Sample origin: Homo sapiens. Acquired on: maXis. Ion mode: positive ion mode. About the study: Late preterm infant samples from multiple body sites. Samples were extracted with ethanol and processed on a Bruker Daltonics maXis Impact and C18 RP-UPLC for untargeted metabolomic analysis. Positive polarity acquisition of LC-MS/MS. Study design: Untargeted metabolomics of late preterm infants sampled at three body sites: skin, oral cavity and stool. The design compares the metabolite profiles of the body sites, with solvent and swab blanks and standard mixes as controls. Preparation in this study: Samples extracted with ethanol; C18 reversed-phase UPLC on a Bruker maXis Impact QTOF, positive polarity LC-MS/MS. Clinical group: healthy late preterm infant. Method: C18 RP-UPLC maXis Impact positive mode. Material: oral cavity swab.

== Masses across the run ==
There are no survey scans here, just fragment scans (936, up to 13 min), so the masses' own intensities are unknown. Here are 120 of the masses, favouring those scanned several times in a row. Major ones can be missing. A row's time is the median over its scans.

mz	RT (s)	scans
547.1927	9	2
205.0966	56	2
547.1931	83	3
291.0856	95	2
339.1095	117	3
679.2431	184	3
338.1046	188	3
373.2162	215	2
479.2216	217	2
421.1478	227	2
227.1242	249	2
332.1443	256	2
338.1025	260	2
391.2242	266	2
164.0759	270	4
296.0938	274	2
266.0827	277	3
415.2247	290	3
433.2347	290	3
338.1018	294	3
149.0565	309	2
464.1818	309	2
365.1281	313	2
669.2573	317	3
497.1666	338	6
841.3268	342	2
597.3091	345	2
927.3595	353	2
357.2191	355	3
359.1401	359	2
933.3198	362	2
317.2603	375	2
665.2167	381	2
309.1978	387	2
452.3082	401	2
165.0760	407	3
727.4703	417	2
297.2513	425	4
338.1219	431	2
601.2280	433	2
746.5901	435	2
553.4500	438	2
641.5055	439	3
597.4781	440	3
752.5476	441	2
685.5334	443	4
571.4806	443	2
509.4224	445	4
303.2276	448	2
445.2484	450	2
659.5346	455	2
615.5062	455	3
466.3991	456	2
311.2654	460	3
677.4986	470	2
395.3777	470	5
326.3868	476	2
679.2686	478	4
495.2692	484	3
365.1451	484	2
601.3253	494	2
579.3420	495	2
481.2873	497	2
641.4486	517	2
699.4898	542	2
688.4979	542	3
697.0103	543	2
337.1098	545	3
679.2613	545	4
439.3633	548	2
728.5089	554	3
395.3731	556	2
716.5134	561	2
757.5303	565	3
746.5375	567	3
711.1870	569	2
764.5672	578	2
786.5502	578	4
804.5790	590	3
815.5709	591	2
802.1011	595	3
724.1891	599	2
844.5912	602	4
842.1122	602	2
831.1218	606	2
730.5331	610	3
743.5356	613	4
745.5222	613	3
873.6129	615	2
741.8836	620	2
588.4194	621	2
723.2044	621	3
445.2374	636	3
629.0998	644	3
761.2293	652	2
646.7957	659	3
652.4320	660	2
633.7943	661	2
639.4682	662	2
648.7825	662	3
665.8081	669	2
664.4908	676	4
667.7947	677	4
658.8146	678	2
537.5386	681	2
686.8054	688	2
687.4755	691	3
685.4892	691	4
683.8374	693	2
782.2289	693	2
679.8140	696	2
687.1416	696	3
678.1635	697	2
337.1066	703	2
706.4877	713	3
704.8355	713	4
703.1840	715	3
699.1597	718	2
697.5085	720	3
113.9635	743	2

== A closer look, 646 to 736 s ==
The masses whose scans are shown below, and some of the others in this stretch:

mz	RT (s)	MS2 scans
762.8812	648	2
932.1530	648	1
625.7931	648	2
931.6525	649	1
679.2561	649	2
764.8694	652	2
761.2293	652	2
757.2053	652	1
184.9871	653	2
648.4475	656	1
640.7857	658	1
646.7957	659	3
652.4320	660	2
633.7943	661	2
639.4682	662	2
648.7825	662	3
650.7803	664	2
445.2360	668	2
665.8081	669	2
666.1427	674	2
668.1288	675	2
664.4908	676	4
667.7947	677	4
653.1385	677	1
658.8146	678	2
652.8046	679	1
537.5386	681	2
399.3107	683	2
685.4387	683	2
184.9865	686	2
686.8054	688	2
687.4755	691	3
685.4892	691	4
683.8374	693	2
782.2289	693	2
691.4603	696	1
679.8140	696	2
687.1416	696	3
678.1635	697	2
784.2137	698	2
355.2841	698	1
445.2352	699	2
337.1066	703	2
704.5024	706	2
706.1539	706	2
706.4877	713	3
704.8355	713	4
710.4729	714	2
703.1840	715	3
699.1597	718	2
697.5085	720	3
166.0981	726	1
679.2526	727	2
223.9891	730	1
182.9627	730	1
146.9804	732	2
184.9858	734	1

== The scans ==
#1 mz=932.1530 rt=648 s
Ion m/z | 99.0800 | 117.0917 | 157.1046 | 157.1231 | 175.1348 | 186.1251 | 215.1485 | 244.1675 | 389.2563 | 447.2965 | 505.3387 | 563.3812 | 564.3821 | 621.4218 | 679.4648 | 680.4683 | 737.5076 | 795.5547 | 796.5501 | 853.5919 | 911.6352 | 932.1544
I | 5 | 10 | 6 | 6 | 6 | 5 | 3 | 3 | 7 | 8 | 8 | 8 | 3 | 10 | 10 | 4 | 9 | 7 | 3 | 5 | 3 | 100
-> By mass alone: 157.1231 C9H17O2+.

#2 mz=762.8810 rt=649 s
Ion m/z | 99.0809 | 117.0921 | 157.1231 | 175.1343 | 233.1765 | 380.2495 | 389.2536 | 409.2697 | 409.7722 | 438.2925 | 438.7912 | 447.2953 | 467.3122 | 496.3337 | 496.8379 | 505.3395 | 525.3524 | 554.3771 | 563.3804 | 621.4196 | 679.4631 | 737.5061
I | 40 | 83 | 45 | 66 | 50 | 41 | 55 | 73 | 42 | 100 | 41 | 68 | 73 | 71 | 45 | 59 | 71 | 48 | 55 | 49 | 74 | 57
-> By mass alone: 117.0921 C6H13O2+.

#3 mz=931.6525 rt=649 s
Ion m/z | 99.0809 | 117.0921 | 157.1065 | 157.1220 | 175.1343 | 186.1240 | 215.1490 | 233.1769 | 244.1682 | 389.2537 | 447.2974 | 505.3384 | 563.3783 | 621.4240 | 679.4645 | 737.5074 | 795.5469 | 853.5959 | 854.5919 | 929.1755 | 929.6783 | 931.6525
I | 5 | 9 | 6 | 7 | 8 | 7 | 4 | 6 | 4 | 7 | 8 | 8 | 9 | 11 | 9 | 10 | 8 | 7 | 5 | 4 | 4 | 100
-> Neutral losses: C6H6 to 853.5959. By mass alone: 117.0921 C6H13O2+.

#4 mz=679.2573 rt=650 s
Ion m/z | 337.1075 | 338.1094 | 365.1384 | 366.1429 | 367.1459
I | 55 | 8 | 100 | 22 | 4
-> Candidate ion formulas, none certain: C40H39O10+, score 0.23.

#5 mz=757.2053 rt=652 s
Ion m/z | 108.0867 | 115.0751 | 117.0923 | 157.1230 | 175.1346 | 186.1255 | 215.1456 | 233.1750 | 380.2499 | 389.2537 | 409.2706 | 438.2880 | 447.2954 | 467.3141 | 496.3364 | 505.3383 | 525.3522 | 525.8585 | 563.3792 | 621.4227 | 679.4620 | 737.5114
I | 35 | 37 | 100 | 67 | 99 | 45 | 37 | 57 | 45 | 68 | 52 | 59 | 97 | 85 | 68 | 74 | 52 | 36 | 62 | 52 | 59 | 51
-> By mass alone: 117.0923 C6H13O2+.

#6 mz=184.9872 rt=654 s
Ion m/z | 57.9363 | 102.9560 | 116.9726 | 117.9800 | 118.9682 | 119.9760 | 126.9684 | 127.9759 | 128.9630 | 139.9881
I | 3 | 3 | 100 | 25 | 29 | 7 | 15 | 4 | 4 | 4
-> Likely inorganic or metal-containing ion.

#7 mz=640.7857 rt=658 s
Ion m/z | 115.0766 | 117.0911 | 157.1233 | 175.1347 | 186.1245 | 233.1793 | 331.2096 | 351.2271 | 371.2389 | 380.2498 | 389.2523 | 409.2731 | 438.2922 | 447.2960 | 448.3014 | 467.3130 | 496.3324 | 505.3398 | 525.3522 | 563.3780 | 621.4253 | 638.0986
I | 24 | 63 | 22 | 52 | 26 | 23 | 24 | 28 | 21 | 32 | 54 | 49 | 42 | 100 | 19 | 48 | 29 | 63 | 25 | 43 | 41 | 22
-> By mass alone: 157.1233 C9H17O2+, 115.0766 C6H11O2+.

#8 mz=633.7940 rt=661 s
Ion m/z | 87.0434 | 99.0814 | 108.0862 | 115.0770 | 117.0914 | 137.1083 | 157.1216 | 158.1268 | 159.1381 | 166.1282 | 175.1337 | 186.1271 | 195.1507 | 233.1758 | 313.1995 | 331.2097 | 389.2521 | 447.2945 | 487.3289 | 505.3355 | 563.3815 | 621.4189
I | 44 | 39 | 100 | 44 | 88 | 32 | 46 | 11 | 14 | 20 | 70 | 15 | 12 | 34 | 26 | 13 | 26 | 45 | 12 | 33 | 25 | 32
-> By mass alone: 137.1083 C8H13N2+, 87.0434 C4H7O2+.

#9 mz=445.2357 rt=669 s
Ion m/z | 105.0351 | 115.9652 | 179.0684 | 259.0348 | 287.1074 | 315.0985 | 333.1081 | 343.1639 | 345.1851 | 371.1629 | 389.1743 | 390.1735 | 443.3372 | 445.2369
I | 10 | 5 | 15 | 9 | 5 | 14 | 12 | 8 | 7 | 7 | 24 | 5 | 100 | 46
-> Tentative composition C20H39NaO7P+. A better scan would help confirm this. Some main peaks are unassigned, so the spectrum may be mixed.

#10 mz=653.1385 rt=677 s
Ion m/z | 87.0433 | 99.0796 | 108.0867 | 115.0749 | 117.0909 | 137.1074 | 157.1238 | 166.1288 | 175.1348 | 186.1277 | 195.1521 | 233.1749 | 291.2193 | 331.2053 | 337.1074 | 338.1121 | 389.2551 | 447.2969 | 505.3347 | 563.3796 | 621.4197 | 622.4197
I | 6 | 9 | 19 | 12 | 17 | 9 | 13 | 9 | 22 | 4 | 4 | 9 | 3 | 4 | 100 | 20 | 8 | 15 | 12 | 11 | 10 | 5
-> By mass alone: 137.1074 C8H13N2+, 87.0433 C4H7O2+.

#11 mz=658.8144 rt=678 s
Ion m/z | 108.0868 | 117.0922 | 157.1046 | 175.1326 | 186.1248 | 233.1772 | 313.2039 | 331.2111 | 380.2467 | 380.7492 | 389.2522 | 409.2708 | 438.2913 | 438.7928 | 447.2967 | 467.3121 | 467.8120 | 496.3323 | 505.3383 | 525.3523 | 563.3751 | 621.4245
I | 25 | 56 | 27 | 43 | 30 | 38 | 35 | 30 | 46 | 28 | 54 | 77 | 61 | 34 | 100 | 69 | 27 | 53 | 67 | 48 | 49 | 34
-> By mass alone: 117.0922 C6H13O2+.

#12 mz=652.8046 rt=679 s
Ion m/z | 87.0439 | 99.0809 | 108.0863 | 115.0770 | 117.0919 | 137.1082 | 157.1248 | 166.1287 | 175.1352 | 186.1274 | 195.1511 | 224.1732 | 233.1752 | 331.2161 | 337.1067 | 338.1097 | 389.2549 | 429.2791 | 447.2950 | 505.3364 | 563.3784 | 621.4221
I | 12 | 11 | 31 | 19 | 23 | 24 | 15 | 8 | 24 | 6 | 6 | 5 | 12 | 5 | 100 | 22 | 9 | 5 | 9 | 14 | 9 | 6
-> By mass alone: 137.1082 C8H13N2+, 87.0439 C4H7O2+.

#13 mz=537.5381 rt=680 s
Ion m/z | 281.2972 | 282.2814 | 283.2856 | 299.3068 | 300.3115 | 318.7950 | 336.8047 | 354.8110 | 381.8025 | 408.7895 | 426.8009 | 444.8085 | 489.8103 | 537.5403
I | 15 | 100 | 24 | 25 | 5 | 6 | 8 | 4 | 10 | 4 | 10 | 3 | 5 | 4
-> The ion is C34H69N2O2+.

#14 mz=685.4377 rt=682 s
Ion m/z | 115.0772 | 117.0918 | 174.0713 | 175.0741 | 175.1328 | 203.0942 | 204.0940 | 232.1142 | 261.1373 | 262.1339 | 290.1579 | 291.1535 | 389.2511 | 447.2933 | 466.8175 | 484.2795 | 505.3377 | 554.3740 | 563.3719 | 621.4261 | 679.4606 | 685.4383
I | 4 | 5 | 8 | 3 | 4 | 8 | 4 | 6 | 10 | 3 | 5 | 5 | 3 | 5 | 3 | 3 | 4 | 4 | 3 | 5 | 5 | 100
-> Tentative composition C42H63NaO4P+. Another ion of the same compound would help confirm this.

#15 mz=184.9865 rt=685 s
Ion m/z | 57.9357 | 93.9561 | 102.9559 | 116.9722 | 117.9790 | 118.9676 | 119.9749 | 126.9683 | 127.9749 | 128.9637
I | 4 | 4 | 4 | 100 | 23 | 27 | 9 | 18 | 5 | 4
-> Likely inorganic or metal-containing ion.

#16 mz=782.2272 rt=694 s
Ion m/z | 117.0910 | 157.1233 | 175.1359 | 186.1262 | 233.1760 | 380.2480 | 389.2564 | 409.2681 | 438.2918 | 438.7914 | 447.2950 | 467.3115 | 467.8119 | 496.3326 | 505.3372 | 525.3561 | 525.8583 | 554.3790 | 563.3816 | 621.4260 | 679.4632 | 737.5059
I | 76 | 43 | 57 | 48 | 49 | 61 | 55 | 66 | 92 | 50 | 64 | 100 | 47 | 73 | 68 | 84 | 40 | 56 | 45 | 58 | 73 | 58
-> By mass alone: 157.1233 C9H17O2+.

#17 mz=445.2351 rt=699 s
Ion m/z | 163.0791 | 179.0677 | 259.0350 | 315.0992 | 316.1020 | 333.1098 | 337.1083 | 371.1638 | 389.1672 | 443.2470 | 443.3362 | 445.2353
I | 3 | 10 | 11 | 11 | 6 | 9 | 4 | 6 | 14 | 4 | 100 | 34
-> Tentative composition C20H39NaO7P+. Another ion of the same compound would help confirm this. Some main peaks are unassigned, so the spectrum may be mixed.

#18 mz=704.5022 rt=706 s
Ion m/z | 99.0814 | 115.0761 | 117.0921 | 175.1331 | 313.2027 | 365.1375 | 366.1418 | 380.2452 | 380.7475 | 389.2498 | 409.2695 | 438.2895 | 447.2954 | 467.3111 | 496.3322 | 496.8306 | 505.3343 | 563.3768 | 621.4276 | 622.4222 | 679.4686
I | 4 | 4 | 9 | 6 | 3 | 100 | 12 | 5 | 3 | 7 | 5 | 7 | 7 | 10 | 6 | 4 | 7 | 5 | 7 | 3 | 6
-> Candidate ion formulas, none certain: C41H71NO6P+, score 0.09. By mass alone: 117.0921 C6H13O2+.

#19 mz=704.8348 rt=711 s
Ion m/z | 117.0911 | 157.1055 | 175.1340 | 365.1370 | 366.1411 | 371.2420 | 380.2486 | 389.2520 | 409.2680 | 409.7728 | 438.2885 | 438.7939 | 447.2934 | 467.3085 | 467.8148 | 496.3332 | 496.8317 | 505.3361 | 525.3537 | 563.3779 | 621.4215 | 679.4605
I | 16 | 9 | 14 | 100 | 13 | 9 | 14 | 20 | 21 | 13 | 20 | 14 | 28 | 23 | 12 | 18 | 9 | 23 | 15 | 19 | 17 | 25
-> Unassigned.

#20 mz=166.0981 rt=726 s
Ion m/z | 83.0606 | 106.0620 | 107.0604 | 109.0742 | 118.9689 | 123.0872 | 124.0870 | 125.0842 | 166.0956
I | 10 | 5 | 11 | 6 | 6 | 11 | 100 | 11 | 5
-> Likely formula C8H11N3O ([M+H]+, ion C8H12N3O+).
Peak formulas, by exact mass:
166.0956: C8H12N3O+ precursor
124.0870: C6H10N3+ loss of C2H2O
109.0742: C6H9N2+ loss of C2H3NO
107.0604: C6H7N2+ loss of C2H5NO
83.0606: C4H7N2+ loss of C4H5NO
Chance of each structure for C8H11N3O [M+H]+:
0.09 N-(2,5-dimethylpyrimidin-4-yl)acetamide, CC(=O)Nc1nc(C)ncc1C (in silico)
0.04 CC(=O)Nc1cnc(C)nc1C (in silico)
0.04 CC(=O)Nc1nc(C)cnc1C (in silico)
0.83 not listed

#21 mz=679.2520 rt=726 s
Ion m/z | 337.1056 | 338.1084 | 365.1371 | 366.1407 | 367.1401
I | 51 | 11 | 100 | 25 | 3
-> Candidate ion formulas, none certain: C40H39O10+, score 0.14.

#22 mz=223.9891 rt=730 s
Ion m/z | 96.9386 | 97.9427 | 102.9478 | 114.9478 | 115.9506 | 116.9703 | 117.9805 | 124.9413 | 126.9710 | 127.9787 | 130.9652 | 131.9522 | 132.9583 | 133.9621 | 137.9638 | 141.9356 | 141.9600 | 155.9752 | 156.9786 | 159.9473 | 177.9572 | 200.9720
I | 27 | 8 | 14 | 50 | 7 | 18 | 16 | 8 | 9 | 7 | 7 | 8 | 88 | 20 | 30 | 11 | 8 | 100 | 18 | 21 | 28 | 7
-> Likely inorganic or metal-containing ion.

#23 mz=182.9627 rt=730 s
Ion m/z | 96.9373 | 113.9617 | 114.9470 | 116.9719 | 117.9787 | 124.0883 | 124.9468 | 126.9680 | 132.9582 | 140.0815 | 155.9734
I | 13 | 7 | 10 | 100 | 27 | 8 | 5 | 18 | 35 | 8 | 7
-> Likely inorganic or metal-containing ion.

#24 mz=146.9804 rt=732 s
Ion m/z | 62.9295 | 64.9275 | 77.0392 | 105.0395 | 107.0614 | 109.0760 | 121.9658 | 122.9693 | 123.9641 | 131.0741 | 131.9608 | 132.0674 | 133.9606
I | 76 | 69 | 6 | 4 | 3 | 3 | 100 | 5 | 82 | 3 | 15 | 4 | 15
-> Likely inorganic or metal-containing ion.

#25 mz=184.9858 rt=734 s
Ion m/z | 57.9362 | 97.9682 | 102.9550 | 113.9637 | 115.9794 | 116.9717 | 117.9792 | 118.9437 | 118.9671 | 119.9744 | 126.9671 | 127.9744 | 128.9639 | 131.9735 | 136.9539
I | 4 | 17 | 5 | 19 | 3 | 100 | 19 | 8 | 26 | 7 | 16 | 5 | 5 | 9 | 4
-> Likely inorganic or metal-containing ion.

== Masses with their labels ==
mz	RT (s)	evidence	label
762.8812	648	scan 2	no label
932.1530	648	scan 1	no label
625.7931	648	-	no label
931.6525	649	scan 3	no label
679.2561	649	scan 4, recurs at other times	no label (perhaps background, or a peak's tail)
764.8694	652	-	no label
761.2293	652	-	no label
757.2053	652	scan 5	no label
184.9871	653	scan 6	probably an inorganic or metal-containing ion
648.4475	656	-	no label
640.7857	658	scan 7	no label
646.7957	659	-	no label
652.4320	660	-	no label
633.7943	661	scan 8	no label
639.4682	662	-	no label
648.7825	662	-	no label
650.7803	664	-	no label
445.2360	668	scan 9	tentatively C20H39NaO7P+ (the spectrum may be mixed)
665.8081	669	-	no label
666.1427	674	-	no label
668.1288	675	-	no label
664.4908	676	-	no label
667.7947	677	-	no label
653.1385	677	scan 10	no label
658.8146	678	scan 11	no label
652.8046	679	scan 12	no label
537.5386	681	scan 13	probably C34H69N2O2+
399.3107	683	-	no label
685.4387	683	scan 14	tentatively C42H63NaO4P+
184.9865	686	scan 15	probably an inorganic or metal-containing ion
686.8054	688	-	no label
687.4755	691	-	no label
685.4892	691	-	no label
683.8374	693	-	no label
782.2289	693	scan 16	no label
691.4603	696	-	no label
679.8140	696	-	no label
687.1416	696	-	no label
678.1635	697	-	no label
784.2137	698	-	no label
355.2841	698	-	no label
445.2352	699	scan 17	tentatively C20H39NaO7P+ (the spectrum may be mixed)
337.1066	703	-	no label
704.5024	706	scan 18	no label
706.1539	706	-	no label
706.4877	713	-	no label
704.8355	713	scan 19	no label
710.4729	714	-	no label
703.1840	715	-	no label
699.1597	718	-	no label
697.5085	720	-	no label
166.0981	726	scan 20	probably C8H11N3O [M+H]+
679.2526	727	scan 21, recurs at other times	no label (perhaps background, or a peak's tail)
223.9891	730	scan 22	probably an inorganic or metal-containing ion
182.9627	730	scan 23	probably an inorganic or metal-containing ion
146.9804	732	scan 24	probably an inorganic or metal-containing ion
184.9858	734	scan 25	probably an inorganic or metal-containing ion